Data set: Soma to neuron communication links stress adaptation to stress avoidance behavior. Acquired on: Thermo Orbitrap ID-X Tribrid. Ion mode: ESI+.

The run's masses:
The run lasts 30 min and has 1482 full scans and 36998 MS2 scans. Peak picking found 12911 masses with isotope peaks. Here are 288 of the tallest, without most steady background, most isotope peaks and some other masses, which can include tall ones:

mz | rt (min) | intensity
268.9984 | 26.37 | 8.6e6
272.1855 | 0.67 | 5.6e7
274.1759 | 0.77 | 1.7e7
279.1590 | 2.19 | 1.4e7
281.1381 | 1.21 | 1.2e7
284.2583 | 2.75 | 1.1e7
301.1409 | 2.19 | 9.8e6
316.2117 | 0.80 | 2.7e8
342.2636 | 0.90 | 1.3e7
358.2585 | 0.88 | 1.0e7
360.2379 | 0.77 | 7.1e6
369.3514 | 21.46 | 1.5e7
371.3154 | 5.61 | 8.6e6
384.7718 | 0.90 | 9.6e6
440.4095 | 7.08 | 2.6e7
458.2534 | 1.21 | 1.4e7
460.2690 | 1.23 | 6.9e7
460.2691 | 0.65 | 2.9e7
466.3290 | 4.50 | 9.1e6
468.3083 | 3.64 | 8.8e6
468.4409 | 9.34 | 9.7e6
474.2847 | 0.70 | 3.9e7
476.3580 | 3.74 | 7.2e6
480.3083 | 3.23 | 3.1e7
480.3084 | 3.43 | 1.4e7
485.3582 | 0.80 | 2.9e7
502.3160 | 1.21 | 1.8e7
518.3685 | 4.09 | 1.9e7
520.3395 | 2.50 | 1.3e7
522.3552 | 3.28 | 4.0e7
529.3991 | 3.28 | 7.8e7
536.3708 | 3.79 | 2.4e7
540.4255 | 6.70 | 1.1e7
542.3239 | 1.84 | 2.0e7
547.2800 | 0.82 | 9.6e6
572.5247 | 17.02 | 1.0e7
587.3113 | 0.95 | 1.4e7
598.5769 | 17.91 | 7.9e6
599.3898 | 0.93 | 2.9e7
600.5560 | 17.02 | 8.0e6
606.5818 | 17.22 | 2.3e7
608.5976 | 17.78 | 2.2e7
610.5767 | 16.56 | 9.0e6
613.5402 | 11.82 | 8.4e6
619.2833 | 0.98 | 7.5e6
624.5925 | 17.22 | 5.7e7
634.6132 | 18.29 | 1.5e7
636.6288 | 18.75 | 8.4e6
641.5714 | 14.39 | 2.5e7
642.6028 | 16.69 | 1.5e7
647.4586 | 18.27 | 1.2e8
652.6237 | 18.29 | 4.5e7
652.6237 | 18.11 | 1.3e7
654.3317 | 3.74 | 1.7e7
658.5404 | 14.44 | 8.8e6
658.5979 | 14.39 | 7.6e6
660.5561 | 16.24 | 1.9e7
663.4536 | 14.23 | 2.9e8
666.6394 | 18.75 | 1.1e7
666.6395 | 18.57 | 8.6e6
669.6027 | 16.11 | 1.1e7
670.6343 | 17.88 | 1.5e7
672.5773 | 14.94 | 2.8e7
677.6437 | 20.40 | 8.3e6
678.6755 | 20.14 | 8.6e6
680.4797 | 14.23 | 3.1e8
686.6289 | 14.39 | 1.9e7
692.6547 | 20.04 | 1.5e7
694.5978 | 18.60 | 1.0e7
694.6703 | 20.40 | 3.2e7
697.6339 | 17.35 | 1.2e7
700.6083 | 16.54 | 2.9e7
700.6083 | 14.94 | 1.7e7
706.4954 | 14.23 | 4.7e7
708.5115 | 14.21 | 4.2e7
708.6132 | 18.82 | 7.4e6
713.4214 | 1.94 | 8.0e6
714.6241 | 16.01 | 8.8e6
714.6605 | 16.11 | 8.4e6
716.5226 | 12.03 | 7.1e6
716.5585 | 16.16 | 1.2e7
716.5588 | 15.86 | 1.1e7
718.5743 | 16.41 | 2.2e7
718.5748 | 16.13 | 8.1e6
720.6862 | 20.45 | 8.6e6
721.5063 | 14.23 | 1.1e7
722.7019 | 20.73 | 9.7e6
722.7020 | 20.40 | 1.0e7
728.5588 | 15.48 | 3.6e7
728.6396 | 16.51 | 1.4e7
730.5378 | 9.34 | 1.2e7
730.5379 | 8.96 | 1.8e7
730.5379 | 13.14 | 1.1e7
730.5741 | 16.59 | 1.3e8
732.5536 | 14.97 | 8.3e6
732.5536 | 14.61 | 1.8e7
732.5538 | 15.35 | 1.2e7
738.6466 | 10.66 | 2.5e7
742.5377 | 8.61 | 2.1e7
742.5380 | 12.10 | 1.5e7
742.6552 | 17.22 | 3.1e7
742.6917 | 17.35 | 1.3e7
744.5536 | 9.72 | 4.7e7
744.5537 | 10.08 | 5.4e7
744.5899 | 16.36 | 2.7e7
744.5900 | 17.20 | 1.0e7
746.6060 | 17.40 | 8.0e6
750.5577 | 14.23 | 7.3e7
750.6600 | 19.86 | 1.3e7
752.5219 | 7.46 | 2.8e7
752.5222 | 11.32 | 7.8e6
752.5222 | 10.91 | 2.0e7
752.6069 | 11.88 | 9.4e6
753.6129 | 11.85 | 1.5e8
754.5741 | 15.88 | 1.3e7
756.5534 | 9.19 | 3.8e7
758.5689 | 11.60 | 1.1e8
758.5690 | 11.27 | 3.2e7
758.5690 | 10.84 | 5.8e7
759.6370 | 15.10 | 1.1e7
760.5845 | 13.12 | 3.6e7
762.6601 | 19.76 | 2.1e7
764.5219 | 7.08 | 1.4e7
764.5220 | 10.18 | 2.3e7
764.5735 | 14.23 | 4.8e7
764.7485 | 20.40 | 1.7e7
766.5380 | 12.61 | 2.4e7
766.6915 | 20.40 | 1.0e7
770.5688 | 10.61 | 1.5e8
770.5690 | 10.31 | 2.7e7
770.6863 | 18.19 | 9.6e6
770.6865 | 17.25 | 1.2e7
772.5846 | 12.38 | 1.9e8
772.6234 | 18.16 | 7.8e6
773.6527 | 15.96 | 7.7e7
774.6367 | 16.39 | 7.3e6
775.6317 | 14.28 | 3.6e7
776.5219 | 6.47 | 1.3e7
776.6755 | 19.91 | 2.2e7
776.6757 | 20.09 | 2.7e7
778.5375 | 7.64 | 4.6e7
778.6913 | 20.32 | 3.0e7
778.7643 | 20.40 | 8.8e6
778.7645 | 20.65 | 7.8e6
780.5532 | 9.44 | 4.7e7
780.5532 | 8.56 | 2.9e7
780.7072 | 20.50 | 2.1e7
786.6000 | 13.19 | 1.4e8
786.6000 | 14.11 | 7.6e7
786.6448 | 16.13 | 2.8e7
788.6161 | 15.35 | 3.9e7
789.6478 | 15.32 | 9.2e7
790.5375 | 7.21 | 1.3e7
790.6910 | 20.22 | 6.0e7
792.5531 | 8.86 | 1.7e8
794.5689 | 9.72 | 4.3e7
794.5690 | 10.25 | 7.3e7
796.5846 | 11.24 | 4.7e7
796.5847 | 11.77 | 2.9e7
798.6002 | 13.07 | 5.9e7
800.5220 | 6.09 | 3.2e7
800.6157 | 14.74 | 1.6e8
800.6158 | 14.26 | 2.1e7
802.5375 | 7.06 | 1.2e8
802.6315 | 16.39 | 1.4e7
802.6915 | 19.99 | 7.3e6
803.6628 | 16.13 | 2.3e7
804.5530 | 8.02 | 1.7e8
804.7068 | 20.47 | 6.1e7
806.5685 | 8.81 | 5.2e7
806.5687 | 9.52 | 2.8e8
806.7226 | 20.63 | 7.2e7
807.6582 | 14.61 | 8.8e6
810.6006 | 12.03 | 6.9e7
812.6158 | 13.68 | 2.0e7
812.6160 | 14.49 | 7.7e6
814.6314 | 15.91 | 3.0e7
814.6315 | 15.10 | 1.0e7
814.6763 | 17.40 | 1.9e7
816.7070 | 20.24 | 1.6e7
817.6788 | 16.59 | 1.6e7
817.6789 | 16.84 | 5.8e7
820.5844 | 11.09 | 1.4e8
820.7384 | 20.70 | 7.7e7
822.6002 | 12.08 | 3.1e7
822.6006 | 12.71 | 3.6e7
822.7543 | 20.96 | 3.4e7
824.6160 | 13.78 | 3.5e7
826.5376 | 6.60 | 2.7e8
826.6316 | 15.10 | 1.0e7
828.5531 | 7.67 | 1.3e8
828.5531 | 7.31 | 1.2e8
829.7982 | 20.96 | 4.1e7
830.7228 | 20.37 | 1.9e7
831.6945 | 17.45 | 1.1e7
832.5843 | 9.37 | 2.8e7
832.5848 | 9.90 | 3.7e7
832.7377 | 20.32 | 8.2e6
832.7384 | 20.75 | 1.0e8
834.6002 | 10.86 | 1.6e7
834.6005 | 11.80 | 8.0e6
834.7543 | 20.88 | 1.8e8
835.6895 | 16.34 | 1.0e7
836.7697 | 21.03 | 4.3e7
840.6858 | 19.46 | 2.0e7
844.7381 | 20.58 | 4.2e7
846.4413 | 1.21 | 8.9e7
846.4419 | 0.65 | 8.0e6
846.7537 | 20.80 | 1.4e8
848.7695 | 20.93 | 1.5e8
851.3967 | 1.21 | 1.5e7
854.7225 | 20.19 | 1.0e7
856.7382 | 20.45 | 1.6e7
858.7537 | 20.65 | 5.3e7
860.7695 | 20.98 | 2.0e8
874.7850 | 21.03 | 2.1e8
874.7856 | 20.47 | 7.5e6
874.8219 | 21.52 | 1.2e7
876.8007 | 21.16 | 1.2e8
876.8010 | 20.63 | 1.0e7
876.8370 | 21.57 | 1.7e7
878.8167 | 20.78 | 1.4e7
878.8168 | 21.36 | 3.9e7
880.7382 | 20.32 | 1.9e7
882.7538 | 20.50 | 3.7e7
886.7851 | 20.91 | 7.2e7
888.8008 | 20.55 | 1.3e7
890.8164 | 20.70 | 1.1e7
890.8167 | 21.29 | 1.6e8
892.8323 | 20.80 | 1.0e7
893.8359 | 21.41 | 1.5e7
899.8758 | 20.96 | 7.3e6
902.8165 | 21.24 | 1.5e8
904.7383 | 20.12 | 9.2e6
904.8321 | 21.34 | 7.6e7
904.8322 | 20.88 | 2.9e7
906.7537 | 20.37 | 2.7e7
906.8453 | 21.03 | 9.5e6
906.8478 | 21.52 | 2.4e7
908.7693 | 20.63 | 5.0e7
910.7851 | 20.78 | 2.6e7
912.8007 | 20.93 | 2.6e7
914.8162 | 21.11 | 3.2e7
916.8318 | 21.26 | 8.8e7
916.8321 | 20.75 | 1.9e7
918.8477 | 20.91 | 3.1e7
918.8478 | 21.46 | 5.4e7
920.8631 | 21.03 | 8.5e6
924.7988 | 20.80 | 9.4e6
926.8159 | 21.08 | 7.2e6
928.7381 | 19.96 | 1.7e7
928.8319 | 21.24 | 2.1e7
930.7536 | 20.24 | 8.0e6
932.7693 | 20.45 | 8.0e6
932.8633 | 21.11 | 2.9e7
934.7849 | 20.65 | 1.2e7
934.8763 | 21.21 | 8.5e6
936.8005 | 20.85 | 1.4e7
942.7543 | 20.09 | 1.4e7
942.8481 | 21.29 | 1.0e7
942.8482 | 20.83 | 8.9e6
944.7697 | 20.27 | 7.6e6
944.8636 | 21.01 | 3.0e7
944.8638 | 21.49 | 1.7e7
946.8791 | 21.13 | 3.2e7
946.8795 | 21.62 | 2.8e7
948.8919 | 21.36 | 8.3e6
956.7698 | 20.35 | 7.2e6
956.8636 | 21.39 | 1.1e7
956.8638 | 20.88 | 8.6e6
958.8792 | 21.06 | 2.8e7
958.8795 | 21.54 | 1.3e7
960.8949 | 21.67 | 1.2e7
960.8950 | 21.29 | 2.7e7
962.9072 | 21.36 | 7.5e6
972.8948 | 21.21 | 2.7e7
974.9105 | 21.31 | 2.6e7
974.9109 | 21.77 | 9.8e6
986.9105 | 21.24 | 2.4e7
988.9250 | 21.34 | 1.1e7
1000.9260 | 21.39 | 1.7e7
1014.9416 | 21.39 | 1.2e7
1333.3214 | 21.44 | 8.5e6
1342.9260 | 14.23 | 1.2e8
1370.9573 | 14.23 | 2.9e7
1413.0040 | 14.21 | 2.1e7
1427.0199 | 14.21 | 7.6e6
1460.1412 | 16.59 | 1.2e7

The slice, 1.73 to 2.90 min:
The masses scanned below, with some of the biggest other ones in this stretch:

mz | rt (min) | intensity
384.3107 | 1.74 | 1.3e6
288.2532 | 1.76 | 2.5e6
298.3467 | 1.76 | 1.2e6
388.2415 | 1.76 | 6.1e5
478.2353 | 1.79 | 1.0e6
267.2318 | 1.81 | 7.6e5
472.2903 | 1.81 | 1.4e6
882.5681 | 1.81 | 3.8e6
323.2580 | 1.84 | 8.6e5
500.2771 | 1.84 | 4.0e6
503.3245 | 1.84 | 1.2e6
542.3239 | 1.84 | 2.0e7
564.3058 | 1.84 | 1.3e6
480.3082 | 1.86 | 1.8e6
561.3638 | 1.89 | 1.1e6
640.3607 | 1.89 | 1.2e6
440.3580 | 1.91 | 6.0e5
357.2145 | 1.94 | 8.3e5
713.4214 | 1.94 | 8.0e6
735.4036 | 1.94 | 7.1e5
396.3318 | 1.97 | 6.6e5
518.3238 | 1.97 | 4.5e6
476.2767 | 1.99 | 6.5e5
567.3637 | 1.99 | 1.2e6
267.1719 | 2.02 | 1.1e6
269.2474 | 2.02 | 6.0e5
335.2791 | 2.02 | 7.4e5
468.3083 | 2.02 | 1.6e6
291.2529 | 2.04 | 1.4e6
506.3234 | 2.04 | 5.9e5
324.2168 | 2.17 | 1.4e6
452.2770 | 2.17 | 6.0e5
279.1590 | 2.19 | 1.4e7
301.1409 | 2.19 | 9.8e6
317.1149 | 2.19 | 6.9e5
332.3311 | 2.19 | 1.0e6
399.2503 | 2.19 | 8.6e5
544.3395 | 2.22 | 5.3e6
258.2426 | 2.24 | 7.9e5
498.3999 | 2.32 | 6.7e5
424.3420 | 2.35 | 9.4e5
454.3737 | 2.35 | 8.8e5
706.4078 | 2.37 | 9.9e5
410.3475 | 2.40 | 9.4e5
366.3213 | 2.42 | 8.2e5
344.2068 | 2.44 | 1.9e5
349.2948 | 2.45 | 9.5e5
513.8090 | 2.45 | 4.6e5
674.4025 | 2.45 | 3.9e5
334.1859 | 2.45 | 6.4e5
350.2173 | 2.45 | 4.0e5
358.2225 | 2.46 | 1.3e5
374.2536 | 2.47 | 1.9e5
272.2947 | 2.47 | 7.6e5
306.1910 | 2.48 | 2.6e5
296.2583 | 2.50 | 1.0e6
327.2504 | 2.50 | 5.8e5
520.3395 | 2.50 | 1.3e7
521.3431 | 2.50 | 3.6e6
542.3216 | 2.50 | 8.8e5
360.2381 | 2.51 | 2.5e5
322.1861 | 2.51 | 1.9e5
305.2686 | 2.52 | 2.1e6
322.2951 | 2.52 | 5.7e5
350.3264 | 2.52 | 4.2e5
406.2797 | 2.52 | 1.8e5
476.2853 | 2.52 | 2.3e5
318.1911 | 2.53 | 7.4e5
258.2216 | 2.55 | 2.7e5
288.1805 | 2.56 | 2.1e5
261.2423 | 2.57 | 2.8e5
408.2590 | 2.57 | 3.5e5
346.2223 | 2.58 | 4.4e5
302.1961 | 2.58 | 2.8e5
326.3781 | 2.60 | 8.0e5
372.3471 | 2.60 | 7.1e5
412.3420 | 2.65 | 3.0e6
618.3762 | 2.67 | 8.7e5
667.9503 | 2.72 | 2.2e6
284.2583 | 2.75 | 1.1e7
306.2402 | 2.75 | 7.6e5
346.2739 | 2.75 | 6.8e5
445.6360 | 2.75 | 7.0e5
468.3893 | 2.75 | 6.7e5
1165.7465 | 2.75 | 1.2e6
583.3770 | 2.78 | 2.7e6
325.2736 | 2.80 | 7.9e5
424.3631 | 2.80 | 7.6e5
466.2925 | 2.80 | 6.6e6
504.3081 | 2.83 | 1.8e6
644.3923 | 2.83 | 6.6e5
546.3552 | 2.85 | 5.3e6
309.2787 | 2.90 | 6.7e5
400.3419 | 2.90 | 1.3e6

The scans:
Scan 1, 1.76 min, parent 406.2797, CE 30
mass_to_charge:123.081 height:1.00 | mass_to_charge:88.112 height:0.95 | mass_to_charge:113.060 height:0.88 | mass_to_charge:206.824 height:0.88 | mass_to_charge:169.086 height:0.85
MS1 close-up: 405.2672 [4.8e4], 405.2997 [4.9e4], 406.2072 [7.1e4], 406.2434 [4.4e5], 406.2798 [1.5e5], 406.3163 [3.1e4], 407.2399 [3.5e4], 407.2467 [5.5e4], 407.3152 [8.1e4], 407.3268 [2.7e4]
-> Ion formula probably C20H40NO7+. A better scan would help confirm this. Confidence 0.87. The spectrum may be mixed.
Annotated peaks:
  169.086 C9H13O3+
  123.081 C8H11O+
  113.060 C6H9O2+
  88.112 C5H14N+

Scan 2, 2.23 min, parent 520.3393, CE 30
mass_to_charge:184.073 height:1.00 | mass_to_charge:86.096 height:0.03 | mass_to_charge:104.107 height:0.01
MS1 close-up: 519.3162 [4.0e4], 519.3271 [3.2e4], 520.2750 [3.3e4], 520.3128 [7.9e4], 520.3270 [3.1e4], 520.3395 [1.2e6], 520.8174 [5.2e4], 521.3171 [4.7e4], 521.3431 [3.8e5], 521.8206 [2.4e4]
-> Likely the lipid LPC 18:2 (C26H50NO7P, [M+H]+). Confidence 0.79.
Annotated peaks:
  184.073 C5H15NO4P+

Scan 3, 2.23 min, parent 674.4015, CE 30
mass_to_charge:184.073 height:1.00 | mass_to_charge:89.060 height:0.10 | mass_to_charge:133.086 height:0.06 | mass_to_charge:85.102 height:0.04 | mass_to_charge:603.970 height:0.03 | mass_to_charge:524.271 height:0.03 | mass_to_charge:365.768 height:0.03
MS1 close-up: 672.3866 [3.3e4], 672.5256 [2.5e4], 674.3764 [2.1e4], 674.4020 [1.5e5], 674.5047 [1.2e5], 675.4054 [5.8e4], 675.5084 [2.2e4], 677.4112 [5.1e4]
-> Likely the lipid PS 28:3 (C34H60NO10P, [M+H]+). Confidence 0.73.
Annotated peaks:
  184.073 C5H15NO4P+
  85.102 C6H13+

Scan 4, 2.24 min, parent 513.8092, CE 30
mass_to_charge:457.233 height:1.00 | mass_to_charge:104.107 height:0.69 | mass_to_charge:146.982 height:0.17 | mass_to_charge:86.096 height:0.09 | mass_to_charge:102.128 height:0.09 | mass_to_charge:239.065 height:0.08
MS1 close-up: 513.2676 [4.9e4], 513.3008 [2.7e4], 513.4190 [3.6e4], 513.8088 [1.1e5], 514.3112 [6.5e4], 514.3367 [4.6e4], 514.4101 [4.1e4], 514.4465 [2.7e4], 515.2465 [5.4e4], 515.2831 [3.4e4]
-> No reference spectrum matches. Formula: undetermined. By mass alone: 104.107 C5H14NO+, 102.128 C6H16N+, 86.096 C5H12N+. Often a marker: 104.107 (choline); isomers are possible. The spectrum may be mixed.

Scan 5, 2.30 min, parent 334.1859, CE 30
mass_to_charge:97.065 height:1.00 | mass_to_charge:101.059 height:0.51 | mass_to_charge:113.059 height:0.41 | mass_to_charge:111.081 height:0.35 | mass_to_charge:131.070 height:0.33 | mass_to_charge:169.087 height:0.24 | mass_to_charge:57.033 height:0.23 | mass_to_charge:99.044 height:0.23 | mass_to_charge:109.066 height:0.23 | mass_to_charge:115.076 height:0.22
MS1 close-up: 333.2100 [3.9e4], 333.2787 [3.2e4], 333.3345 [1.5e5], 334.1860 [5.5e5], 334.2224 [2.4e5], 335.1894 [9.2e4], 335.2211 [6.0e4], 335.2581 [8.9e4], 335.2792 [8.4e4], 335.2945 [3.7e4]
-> The ion is C15H28NO7+. Confidence 0.97.
Annotated peaks:
  169.087 C9H13O3+ (loss of C6H15NO4)
  131.070 C6H11O3+
  115.076 C6H11O2+
  113.059 C6H9O2+
  111.081 C7H11O+
  101.059 C5H9O2+
  99.044 C5H7O2+
  97.065 C6H9O+
  57.033 C3H5O+

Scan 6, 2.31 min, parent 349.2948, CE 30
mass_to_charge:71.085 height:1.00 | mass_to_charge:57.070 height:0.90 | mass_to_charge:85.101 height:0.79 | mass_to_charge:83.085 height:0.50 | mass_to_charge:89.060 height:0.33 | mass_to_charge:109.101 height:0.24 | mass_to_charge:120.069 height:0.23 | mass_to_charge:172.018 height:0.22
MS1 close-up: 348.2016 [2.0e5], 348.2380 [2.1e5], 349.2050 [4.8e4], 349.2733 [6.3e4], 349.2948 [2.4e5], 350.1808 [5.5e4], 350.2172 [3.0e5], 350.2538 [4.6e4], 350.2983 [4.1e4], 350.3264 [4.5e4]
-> Ion C19H41O5+, likely [M+H]+ of C19H40O5; structure open. Confidence 0.94.
Annotated peaks:
  109.101 C8H13+
  85.101 C6H13+
  83.085 C6H11+
  71.085 C5H11+
  57.070 C4H9+

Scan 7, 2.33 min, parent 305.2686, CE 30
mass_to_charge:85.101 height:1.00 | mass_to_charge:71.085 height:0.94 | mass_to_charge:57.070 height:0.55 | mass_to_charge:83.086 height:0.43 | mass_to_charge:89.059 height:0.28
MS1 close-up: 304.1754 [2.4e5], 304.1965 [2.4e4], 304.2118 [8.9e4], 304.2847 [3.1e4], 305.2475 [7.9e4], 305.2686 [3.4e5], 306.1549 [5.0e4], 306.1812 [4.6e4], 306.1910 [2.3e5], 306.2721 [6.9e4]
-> Ion C17H37O4+, likely [M+H]+ of C17H36O4; structure open. Confidence 0.99. Likely class: Organooxygen compounds.
Structure candidates for C17H36O4 [M+H]+, most likely first:
  0.17 2-[2-(2-undecoxyethoxy)ethoxy]ethanol, CCCCCCCCCCCOCCOCCOCCO
  0.13 2-[2-[2-(8-methyldecoxy)ethoxy]ethoxy]ethanol, CCC(C)CCCCCCCOCCOCCOCCO
  0.70 something else
Annotated peaks:
  85.101 C6H13+
  83.086 C6H11+
  71.085 C5H11+
  57.070 C4H9+

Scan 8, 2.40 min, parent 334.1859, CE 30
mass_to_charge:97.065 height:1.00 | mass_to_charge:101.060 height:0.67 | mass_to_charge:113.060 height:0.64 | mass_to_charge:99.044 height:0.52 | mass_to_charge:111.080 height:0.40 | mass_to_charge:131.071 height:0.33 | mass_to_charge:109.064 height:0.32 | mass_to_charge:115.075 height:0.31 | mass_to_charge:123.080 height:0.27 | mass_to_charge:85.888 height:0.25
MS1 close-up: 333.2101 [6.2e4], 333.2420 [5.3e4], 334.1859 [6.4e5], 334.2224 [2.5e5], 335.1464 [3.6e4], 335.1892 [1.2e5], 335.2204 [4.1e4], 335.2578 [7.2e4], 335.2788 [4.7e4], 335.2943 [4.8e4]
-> The ion is C15H28NO7+. Confidence 0.97.
Annotated peaks:
  131.071 C6H11O3+
  123.080 C8H11O+
  115.075 C6H11O2+
  113.060 C6H9O2+
  111.080 C7H11O+
  109.064 C7H9O+
  101.060 C5H9O2+
  99.044 C5H7O2+
  97.065 C6H9O+

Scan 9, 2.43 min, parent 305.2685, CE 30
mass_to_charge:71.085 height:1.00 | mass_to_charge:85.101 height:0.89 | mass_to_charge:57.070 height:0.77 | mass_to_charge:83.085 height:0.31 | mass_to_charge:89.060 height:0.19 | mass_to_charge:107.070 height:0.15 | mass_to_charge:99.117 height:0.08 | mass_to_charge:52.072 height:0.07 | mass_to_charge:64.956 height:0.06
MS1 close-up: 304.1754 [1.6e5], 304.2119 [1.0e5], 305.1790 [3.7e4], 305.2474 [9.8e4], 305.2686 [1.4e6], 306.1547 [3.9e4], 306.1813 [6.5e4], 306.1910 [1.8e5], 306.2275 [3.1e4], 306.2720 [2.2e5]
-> Ion C17H37O4+, likely [M+H]+ of C17H36O4; structure open. Confidence 0.99. Likely class: Organooxygen compounds.
Structure candidates for C17H36O4 [M+H]+, most likely first:
  0.17 2-[2-(2-undecoxyethoxy)ethoxy]ethanol, CCCCCCCCCCCOCCOCCOCCO
  0.13 2-[2-[2-(8-methyldecoxy)ethoxy]ethoxy]ethanol, CCC(C)CCCCCCCOCCOCCOCCO
  0.70 something else
Annotated peaks:
  107.070 C4H11O3+ (loss of C13H26O)
  99.117 C7H15+
  85.101 C6H13+
  83.085 C6H11+
  71.085 C5H11+
  57.070 C4H9+

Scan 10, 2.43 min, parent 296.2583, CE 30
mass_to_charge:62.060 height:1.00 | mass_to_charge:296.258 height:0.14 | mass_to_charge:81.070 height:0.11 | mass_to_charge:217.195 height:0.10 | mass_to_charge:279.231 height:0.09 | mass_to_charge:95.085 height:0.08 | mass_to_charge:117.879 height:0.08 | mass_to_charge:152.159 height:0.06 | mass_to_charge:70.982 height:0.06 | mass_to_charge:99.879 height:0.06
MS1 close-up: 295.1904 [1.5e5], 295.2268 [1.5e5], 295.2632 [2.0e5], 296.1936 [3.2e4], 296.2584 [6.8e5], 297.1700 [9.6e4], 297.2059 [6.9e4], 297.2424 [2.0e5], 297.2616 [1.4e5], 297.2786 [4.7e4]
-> NAE 16:2, C18H33NO2, [M+H]+; N-acylethanolamine by its class-specific fragments. Double-bond position and branching are not determined.
Annotated peaks:
  296.258 C18H34NO2+ precursor
  279.231 C18H31O2+ (loss of NH3)
  217.195 C16H25+
  95.085 C7H11+
  81.070 C6H9+
  62.060 C2H8NO+

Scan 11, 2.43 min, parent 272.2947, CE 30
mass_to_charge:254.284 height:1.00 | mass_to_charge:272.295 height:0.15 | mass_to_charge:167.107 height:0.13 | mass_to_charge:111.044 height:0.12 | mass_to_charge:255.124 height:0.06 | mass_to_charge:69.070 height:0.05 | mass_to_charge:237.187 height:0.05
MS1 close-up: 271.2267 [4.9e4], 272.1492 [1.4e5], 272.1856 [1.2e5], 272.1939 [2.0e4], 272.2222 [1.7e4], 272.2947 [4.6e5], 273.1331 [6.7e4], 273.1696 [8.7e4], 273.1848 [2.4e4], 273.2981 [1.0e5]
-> Ion C17H38NO+, likely [M+H]+ of C17H37NO; structure open. Confidence 0.97.
Annotated peaks:
  272.295 C17H38NO+ precursor
  254.284 C17H36N+ (loss of H2O)
  69.070 C5H9+

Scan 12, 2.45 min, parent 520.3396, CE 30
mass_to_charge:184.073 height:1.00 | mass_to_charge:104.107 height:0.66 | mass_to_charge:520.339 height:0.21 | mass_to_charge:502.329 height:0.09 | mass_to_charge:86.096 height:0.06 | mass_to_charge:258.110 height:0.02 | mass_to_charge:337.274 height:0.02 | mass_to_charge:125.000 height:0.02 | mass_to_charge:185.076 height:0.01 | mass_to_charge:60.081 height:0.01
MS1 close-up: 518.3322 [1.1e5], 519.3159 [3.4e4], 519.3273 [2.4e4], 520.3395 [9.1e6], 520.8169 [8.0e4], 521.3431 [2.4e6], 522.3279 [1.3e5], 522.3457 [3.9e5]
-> Level 3: LPC 18:2 | C26H50NO7P | [M+H]+. The chain is known only by its carbons and double bonds.
Annotated peaks:
  520.339 C26H51NO7P+ precursor
  502.329 C26H49NO6P+ (loss of H2O)
  184.073 C5H15NO4P+
  104.107 C5H14NO+
  86.096 C5H12N+

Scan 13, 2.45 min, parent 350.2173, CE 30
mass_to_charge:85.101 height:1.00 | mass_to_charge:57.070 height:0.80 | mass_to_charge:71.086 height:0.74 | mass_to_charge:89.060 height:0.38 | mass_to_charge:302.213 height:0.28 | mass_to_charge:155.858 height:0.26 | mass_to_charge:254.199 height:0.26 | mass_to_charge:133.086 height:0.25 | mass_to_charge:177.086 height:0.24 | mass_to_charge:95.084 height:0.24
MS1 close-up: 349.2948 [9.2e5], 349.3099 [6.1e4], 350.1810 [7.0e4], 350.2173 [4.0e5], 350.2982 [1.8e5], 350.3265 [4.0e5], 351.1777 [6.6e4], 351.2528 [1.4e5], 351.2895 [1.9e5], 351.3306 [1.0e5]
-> Ion formula probably C16H32NO7+. A better scan would help confirm this. Confidence 0.84. The spectrum may be mixed.
Annotated peaks:
  133.086 C6H13O3+
  95.084 C7H11+
  89.060 C4H9O2+
  85.101 C6H13+
  71.086 C5H11+
  57.070 C4H9+

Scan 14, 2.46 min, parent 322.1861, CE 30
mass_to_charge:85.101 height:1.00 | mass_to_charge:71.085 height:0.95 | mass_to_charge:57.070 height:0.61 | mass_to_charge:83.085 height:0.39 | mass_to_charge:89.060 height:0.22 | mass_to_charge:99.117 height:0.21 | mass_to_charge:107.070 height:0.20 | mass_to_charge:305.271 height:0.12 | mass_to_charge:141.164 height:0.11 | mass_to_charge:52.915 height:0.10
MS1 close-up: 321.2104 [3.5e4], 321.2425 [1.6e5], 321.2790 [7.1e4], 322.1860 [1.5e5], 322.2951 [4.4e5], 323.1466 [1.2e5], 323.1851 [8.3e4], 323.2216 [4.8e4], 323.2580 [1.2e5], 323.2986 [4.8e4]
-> Ion formula probably C14H28NO7+. Confidence 0.51. The spectrum may be mixed.
Annotated peaks:
  141.164 C10H21+ (loss of C4H7NO7)
  107.070 C4H11O3+
  99.117 C7H15+
  89.060 C4H9O2+
  85.101 C6H13+
  83.085 C6H11+
  71.085 C5H11+
  57.070 C4H9+

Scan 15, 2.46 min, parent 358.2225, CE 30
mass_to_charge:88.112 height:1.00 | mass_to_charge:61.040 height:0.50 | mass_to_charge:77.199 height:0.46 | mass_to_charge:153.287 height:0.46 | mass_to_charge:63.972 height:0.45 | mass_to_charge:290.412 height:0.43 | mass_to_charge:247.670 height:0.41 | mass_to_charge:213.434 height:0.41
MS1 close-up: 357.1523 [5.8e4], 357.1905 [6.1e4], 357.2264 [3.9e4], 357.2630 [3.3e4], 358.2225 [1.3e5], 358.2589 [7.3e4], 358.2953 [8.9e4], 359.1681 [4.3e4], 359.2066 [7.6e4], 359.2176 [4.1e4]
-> Ion formula probably C18H32NO6+. Another ion of the same compound would help confirm this. Much of the strong signal is not assigned to this ion. The spectrum may be mixed.

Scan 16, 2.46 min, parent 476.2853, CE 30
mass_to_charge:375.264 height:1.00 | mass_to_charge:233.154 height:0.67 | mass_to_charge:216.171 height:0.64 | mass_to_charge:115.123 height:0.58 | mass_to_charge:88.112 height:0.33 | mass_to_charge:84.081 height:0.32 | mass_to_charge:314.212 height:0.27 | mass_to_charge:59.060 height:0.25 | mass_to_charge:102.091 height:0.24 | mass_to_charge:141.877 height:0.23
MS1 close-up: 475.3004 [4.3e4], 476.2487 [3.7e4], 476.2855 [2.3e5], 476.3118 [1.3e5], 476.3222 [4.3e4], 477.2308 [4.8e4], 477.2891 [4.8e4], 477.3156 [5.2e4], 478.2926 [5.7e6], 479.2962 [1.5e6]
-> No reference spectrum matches. Formula: undetermined. By mass alone: 115.123 C6H15N2+, 102.091 C5H12NO+, 88.112 C5H14N+, 84.081 C5H10N+, 59.060 C2H7N2+. Often a marker: 84.081 (lysine or pipecolate immonium); isomers are possible. The spectrum may be mixed.

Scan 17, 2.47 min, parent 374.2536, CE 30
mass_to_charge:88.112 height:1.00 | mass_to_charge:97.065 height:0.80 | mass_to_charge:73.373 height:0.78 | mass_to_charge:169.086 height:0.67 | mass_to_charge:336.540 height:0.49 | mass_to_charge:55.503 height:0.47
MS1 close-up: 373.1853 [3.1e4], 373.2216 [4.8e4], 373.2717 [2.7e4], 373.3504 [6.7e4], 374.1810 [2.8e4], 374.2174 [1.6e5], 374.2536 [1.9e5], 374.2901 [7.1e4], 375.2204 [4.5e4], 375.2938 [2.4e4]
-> Ion formula probably C19H36NO6+. Confidence 0.89. The spectrum may be mixed.
Annotated peaks:
  169.086 C9H13O3+
  97.065 C6H9O+
  88.112 C5H14N+

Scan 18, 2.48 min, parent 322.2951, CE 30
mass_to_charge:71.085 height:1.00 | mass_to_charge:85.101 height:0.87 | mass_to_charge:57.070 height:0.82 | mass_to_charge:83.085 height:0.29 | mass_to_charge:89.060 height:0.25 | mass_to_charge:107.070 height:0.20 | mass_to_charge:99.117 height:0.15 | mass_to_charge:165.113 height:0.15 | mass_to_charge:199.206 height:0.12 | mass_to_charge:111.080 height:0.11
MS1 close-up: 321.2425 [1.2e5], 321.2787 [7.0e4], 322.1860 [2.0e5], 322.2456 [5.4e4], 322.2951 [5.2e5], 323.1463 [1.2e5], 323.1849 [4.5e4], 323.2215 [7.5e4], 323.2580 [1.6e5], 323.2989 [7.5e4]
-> Appears at about the same time as scan 7, and the two masses fit one molecule, C17H36O4, as [M+H]+ there and [M+NH4]+ here. So this ion is probably C17H40NO4+.
Structure candidates for C17H36O4 [M+NH4]+, most likely first:
  0.07 2-[2-[2-(8-methyldecoxy)ethoxy]ethoxy]ethanol, CCC(C)CCCCCCCOCCOCCOCCO
  0.05 2-[2-(2-undecoxyethoxy)ethoxy]ethanol, CCCCCCCCCCCOCCOCCOCCO
  0.88 something else
Annotated peaks:
  111.080 C7H11O+
  107.070 C4H11O3+
  99.117 C7H15+
  85.101 C6H13+
  83.085 C6H11+
  71.085 C5H11+
  57.070 C4H9+

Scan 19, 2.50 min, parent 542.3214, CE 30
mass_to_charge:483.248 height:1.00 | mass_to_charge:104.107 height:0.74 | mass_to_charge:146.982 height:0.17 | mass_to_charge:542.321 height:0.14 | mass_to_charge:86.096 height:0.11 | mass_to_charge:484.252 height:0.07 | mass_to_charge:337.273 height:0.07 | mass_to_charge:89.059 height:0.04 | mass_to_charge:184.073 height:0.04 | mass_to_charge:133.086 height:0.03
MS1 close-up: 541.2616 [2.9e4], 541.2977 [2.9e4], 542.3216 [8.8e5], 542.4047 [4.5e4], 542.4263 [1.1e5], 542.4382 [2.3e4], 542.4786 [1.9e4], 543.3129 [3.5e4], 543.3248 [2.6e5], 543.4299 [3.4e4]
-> This mass peaks at the same time as that of scan 2, and the two masses fit one molecule, C26H50NO7P, as [M+H]+ there and [M+Na]+ here. So this ion is probably C26H50NNaO7P+.
Annotated peaks:
  542.321 C26H50NNaO7P+ precursor
  483.248 C23H41NaO7P+ (loss of C3H9N)
  337.273 C21H37O3+
  146.982 C2H5NaO4P+
  104.107 C5H14NO+
  86.096 C5H12N+

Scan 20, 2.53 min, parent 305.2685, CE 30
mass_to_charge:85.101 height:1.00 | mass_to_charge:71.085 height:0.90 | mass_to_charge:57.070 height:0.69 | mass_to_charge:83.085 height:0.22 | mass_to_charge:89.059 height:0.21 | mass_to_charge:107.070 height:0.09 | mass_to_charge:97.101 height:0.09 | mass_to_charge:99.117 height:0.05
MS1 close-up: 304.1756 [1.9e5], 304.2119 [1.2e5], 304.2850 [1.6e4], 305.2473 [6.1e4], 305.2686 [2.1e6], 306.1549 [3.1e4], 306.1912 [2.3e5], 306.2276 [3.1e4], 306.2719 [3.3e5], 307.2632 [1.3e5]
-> Ion C17H37O4+, likely [M+H]+ of C17H36O4; structure open. Confidence 0.99.
Structure candidates for C17H36O4 [M+H]+, most likely first:
  0.17 2-[2-(2-undecoxyethoxy)ethoxy]ethanol, CCCCCCCCCCCOCCOCCOCCO
  0.13 2-[2-[2-(8-methyldecoxy)ethoxy]ethoxy]ethanol, CCC(C)CCCCCCCOCCOCCOCCO
  0.70 something else
Annotated peaks:
  107.070 C4H11O3+ (loss of C13H26O)
  99.117 C7H15+
  97.101 C7H13+
  85.101 C6H13+
  83.085 C6H11+
  71.085 C5H11+
  57.070 C4H9+

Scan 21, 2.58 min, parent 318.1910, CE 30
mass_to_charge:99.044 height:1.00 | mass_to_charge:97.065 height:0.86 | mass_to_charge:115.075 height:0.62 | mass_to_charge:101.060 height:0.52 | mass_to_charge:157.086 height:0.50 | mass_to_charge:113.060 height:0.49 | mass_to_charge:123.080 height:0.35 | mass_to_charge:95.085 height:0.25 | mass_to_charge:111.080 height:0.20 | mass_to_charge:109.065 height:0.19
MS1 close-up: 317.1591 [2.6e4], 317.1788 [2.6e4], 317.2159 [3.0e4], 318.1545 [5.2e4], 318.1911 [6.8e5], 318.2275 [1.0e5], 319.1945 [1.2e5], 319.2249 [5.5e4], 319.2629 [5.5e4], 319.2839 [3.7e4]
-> The ion is C15H28NO6+. Confidence 0.94.
Annotated peaks:
  157.086 C8H13O3+ (loss of C7H15NO3)
  123.080 C8H11O+ (loss of C7H17NO5)
  115.075 C6H11O2+
  113.060 C6H9O2+
  111.080 C7H11O+
  109.065 C7H9O+
  101.060 C5H9O2+
  99.044 C5H7O2+
  97.065 C6H9O+
  95.085 C7H11+

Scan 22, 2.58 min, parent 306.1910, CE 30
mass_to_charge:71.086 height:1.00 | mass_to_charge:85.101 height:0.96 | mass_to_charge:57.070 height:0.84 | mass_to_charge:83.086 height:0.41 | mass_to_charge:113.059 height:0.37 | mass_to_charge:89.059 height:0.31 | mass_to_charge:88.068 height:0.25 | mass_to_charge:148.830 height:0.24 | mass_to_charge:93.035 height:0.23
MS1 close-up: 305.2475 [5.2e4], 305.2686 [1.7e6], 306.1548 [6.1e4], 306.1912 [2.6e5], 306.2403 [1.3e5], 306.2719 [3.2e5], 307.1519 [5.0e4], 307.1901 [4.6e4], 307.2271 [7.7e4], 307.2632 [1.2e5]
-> The ion is C14H28NO6+. Confidence 0.99.
Annotated peaks:
  113.059 C6H9O2+ (loss of C8H19NO4)
  89.059 C4H9O2+
  85.101 C6H13+
  83.086 C6H11+
  71.086 C5H11+
  57.070 C4H9+

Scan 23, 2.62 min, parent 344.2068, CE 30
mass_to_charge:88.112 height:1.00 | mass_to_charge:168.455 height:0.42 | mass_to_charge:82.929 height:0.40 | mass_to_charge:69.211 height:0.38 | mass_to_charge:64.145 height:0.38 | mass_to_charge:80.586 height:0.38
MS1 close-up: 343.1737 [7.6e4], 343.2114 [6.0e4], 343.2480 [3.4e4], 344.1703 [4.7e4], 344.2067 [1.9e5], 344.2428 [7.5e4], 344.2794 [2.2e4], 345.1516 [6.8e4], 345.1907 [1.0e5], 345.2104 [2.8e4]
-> Ion formula probably C17H30NO6+. Another ion of the same compound would help confirm this. Much of the strong signal is not assigned to this ion. The spectrum may be mixed.

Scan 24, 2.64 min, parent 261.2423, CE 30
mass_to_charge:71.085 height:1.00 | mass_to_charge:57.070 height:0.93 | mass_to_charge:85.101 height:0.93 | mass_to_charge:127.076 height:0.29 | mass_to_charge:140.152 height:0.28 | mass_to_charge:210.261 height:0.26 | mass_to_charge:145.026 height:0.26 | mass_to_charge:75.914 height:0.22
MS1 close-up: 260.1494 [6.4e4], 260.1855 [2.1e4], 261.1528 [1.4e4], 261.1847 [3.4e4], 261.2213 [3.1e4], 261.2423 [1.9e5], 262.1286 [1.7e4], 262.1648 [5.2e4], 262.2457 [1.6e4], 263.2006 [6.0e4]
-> Ion C15H33O3+, likely [M+H]+ of C15H32O3; structure open. Confidence 0.93.
Annotated peaks:
  85.101 C6H13+ (loss of C9H20O3)
  71.085 C5H11+ (loss of C10H22O3)
  57.070 C4H9+

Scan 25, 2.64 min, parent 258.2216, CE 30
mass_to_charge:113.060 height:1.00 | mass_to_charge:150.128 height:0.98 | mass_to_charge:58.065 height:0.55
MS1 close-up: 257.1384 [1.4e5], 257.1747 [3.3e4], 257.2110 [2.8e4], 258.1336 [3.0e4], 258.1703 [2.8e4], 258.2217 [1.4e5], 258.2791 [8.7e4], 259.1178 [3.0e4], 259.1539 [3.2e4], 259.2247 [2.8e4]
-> Ion formula probably C18H28N+. Confidence 0.66. The spectrum may be mixed.
Annotated peaks:
  150.128 C10H16N+ (loss of C8H12)
  58.065 C3H8N+

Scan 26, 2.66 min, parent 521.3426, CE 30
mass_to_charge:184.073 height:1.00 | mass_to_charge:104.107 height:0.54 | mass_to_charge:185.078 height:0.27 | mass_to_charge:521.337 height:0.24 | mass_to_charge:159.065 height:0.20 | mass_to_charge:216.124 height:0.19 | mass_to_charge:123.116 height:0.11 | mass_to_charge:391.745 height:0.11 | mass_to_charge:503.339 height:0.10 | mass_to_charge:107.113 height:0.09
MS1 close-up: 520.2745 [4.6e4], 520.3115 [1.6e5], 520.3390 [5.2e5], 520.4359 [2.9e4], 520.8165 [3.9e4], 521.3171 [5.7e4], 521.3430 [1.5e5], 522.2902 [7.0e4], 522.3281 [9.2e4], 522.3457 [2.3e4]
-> A weak lead: LPC 18:2, C26H50NO7P, [M+H]+. What was isolated is the M+1 isotope of that ion. Confidence 0.67.

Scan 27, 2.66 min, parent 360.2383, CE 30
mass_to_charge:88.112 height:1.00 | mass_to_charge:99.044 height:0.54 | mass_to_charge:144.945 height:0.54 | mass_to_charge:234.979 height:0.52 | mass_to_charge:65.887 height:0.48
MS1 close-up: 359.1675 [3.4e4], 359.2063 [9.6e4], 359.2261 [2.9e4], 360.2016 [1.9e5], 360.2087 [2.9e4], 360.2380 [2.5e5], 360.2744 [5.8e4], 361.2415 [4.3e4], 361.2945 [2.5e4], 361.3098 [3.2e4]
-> Ion formula probably C18H34NO6+. A better scan would help confirm this. Confidence 0.88. The spectrum may be mixed.
Annotated peaks:
  99.044 C5H7O2+
  88.112 C5H14N+

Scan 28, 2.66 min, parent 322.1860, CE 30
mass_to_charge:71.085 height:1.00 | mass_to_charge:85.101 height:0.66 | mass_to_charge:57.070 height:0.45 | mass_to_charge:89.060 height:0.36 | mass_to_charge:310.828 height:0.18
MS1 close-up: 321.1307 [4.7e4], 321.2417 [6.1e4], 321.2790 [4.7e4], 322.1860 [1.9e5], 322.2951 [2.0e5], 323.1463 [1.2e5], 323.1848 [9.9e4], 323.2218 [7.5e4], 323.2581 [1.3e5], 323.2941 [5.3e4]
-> Ion formula probably C14H28NO7+. The call may need more than this one scan. Confidence 0.82. The spectrum may be mixed.
Annotated peaks:
  89.060 C4H9O2+
  85.101 C6H13+
  71.085 C5H11+
  57.070 C4H9+

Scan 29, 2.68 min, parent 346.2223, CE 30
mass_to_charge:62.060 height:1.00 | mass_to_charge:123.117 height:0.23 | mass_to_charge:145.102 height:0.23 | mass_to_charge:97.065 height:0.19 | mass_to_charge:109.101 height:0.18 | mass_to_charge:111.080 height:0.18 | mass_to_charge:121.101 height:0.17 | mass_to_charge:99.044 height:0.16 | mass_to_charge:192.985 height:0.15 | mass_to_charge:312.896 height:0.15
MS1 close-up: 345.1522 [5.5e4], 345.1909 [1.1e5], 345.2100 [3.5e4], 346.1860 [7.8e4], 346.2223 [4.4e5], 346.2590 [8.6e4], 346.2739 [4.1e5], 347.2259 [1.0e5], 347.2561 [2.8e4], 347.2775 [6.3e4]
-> Ion formula probably C17H32NO6+. A better scan would help confirm this. Confidence 0.89. The spectrum may be mixed.
Annotated peaks:
  145.102 C11H13+
  123.117 C9H15+
  121.101 C9H13+
  111.080 C7H11O+
  109.101 C8H13+
  99.044 C5H7O2+
  97.065 C6H9O+
  62.060 C2H8NO+

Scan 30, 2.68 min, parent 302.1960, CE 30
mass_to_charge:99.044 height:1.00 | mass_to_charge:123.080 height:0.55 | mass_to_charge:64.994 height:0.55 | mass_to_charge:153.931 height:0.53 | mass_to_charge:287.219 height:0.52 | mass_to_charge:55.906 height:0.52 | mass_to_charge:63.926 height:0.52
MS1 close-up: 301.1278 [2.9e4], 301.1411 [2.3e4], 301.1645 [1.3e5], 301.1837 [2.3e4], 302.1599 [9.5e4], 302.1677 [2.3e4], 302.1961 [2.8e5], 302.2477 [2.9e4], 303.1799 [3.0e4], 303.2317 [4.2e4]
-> Ion formula probably C15H28NO5+.

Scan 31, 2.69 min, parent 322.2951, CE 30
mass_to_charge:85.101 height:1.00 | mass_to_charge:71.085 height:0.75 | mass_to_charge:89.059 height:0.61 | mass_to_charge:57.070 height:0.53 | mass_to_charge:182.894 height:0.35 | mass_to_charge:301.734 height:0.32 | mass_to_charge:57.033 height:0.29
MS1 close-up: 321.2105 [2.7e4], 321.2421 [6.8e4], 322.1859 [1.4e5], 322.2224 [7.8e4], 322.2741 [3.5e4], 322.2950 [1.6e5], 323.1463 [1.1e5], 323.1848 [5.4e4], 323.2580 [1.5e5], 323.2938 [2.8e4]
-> This mass peaks at the same time as that of scan 7, and the two masses fit one molecule, C17H36O4, as [M+H]+ there and [M+NH4]+ here. The ion is then C17H40NO4+.
Structure candidates for C17H36O4 [M+NH4]+, most likely first:
  0.28 2-[2-(2-undecoxyethoxy)ethoxy]ethanol, CCCCCCCCCCCOCCOCCOCCO
  0.12 2-[2-[2-(8-methyldecoxy)ethoxy]ethoxy]ethanol, CCC(C)CCCCCCCOCCOCCOCCO
  0.04 2-[2-[2-(4-methyldecoxy)ethoxy]ethoxy]ethanol, CCCCCCC(C)CCCOCCOCCOCCO
  0.04 2-[2-[2-(9-methyldecoxy)ethoxy]ethoxy]ethanol, CC(C)CCCCCCCCOCCOCCOCCO
  0.52 something else
Annotated peaks:
  85.101 C6H13+
  71.085 C5H11+
  57.070 C4H9+
  57.033 C3H5O+

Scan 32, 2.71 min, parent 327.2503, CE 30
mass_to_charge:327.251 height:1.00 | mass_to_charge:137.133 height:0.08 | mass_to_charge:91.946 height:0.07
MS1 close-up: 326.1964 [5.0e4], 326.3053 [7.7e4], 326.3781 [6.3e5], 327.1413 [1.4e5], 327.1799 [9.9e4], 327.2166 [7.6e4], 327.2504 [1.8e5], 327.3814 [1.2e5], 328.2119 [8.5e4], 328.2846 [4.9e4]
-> This mass peaks at the same time as that of scan 7, and together they fit one molecule, C17H36O4, as [M+H]+ there and [M+Na]+ here. The ion is then C17H36NaO4+.

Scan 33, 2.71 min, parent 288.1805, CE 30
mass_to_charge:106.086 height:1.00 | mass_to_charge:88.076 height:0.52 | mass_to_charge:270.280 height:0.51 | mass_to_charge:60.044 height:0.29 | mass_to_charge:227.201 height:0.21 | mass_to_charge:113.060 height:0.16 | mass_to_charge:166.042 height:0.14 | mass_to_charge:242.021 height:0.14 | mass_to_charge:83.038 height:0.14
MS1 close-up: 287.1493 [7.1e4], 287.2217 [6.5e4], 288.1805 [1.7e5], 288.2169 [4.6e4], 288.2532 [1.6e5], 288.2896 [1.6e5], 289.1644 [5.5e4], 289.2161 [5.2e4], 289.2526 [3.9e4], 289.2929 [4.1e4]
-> Ion formula probably C14H26NO5+. Confidence 0.76. The spectrum may be mixed.
Annotated peaks:
  113.060 C6H9O2+ (loss of C8H17NO3)
  106.086 C4H12NO2+ (loss of C10H14O3)
  88.076 C4H10NO+
  60.044 C2H6NO+

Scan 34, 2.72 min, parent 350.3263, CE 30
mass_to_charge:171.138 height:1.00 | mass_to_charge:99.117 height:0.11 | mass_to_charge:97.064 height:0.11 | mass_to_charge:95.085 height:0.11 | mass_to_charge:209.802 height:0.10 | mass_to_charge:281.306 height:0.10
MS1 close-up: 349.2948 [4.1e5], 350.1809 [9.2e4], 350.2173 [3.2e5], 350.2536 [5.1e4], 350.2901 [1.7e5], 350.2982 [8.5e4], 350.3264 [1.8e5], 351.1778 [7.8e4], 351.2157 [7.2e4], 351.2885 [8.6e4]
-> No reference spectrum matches. Formula: undetermined. By mass alone: 97.064 C6H9O+, 95.085 C7H11+. The spectrum may be mixed.

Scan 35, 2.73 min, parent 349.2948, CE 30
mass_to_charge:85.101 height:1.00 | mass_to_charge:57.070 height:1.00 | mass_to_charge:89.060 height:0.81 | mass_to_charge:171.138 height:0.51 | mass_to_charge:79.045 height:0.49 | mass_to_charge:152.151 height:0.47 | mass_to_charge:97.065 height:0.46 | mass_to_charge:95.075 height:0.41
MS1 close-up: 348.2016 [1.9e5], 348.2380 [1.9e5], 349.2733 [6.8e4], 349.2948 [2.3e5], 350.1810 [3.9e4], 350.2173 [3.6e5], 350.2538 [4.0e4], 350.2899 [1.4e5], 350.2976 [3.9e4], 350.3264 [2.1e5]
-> Ion C19H41O5+, likely [M+H]+ of C19H40O5; structure open. Confidence 0.75.
Structure candidates for C19H40O5 [M+H]+, most likely first:
  0.39 2-[2-[2-(2-undecoxyethoxy)ethoxy]ethoxy]ethanol, CCCCCCCCCCCOCCOCCOCCOCCO
  0.05 1-dodecoxy-3-[2-(2-hydroxyethoxy)ethoxy]propan-2-ol, CCCCCCCCCCCCOCC(O)COCCOCCO
  0.56 something else
Annotated peaks:
  171.138 C10H19O2+
  97.065 C6H9O+
  85.101 C6H13+
  57.070 C4H9+

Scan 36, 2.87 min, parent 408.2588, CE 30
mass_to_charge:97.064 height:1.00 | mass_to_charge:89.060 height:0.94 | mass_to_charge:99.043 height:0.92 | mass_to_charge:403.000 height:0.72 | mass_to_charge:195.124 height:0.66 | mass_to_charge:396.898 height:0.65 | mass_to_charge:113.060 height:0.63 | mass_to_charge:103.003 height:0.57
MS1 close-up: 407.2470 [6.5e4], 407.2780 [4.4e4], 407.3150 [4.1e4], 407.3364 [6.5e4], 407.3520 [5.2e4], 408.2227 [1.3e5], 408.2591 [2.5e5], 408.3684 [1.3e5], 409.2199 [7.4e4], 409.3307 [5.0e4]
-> Ion formula probably C19H38NO8+. Another ion of the same compound would help confirm this. Confidence 0.60. The spectrum may be mixed.
Annotated peaks:
  113.060 C6H9O2+
  103.003 C3H3O4+
  99.043 C5H7O2+
  97.064 C6H9O+
  89.060 C4H9O2+

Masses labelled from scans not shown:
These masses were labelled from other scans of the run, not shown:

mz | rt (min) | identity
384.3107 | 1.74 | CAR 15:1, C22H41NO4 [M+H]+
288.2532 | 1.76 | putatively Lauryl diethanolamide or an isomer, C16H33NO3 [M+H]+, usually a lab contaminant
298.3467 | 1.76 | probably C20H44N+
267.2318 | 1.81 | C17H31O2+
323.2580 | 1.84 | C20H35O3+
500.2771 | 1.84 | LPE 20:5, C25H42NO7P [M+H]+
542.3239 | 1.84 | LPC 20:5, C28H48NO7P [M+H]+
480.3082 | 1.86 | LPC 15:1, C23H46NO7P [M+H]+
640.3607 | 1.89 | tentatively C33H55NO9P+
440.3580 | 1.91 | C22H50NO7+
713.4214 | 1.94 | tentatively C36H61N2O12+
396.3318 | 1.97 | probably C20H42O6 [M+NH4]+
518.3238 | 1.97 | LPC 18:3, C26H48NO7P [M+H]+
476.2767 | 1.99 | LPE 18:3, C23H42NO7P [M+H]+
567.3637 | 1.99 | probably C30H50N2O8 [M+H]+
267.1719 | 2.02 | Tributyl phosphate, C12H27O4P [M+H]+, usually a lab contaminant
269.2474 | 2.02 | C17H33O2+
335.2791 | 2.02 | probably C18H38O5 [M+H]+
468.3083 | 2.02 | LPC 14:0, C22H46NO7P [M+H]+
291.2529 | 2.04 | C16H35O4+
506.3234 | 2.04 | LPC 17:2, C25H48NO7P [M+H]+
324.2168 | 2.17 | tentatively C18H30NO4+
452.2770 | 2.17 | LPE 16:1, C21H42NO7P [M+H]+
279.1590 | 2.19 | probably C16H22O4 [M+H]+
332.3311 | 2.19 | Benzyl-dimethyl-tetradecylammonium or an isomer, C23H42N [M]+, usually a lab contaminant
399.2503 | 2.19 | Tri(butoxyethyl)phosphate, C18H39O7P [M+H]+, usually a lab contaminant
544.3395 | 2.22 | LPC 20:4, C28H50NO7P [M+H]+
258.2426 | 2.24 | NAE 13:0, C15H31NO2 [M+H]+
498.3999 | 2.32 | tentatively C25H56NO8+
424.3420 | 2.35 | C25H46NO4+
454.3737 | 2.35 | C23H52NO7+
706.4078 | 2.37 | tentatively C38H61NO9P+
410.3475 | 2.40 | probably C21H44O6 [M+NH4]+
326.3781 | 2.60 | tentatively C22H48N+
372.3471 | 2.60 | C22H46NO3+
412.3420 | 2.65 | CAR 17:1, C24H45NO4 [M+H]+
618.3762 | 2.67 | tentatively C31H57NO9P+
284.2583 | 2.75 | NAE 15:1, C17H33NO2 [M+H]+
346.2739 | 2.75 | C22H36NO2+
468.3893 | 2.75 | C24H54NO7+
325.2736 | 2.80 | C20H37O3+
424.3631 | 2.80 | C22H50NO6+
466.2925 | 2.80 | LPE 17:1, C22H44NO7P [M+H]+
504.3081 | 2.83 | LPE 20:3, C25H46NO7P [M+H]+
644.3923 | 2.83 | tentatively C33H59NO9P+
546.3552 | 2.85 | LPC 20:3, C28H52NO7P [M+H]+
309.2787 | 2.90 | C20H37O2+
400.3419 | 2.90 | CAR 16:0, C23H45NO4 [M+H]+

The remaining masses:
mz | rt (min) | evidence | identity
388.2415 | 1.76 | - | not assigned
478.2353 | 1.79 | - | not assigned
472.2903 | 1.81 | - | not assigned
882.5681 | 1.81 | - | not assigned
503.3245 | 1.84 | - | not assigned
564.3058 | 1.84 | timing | probably [M+Na]+ of the molecule that gives 542.3239 (LPC 20:5)
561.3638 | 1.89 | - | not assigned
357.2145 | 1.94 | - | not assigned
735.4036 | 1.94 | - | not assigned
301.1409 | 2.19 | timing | probably [M+Na]+ of the molecule that gives 279.1590 (C16H22O4)
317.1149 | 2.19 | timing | probably [M+K]+ of the molecule that gives 279.1590 (C16H22O4)
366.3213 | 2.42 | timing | probably [M+NH4]+ of the molecule that gives 349.2948 (C19H40O5)
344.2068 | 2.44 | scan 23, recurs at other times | tentatively C17H30NO6+ (the spectrum may be mixed) (perhaps background, or a peak's tail)
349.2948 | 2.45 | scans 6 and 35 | probably C19H40O5 [M+H]+
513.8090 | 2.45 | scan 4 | not assigned
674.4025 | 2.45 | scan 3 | likely PS 28:3, C34H60NO10P [M+H]+
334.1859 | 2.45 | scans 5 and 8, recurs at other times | C15H28NO7+ (perhaps background, or a peak's tail)
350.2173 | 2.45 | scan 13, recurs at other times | tentatively C16H32NO7+ (the spectrum may be mixed) (perhaps background, or a peak's tail)
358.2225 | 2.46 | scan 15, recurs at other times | tentatively C18H32NO6+ (the spectrum may be mixed) (perhaps background, or a peak's tail)
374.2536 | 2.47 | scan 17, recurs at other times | tentatively C19H36NO6+ (the spectrum may be mixed) (perhaps background, or a peak's tail)
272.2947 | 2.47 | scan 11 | probably C17H37NO [M+H]+
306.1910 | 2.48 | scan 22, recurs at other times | C14H28NO6+ (perhaps background, or a peak's tail)
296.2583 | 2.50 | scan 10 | NAE 16:2, C18H33NO2 [M+H]+
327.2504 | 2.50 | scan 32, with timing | probably [M+Na]+ of the molecule that gives 305.2686 (C17H36O4)
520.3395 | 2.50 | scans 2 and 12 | likely LPC 18:2, C26H50NO7P [M+H]+
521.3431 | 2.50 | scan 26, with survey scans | probably an isotope peak of 520.3395
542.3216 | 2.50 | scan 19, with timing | probably [M+Na]+ of the molecule that gives 520.3395 (likely LPC 18:2)
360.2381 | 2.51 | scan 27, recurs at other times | tentatively C18H34NO6+ (the spectrum may be mixed) (perhaps background, or a peak's tail)
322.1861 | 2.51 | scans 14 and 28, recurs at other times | tentatively C14H28NO7+ (the spectrum may be mixed) (perhaps background, or a peak's tail)
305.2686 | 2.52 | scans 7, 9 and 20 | probably C17H36O4 [M+H]+
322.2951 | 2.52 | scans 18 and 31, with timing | probably [M+NH4]+ of the molecule that gives 305.2686 (C17H36O4)
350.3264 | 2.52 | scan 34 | not assigned
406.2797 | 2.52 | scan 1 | tentatively C20H40NO7+ (the spectrum may be mixed)
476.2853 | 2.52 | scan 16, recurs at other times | not assigned (perhaps background, or a peak's tail)
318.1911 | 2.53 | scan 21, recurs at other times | C15H28NO6+ (perhaps background, or a peak's tail)
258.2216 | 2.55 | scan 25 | tentatively C18H28N+ (the spectrum may be mixed)
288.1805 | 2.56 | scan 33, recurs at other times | tentatively C14H26NO5+ (the spectrum may be mixed) (perhaps background, or a peak's tail)
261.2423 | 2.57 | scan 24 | probably C15H32O3 [M+H]+
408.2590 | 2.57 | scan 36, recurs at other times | tentatively C19H38NO8+ (the spectrum may be mixed) (perhaps background, or a peak's tail)
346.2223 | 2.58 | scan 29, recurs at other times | tentatively C17H32NO6+ (the spectrum may be mixed) (perhaps background, or a peak's tail)
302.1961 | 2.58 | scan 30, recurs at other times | tentatively C15H28NO5+ (perhaps background, or a peak's tail)
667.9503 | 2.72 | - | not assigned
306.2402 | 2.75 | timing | probably [M+Na]+ of the molecule that gives 284.2583 (NAE 15:1)
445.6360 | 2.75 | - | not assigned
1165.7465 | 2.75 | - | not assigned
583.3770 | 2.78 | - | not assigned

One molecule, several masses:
- At 1.84 min, 2 masses probably come from one molecule, LPC 20:5 (C28H48NO7P): 542.3239 [M+H]+ and 564.3058 [M+Na]+.
- At 2.19 min, 3 masses probably come from one molecule, C16H22O4: 279.1590 [M+H]+, 301.1409 [M+Na]+ and 317.1149 [M+K]+.
- At 2.45 min, 2 masses probably come from one molecule, C19H40O5: 349.2948 [M+H]+ and 366.3213 [M+NH4]+.
- At 2.50 min, 2 masses probably come from one molecule, likely LPC 18:2 (C26H50NO7P): 520.3395 [M+H]+ and 542.3216 [M+Na]+.
- At 2.52 min, 3 masses probably come from one molecule, C17H36O4: 305.2686 [M+H]+, 327.2504 [M+Na]+ and 322.2951 [M+NH4]+.
- At 2.75 min, 2 masses probably come from one molecule, NAE 15:1 (C17H33NO2): 284.2583 [M+H]+ and 306.2402 [M+Na]+.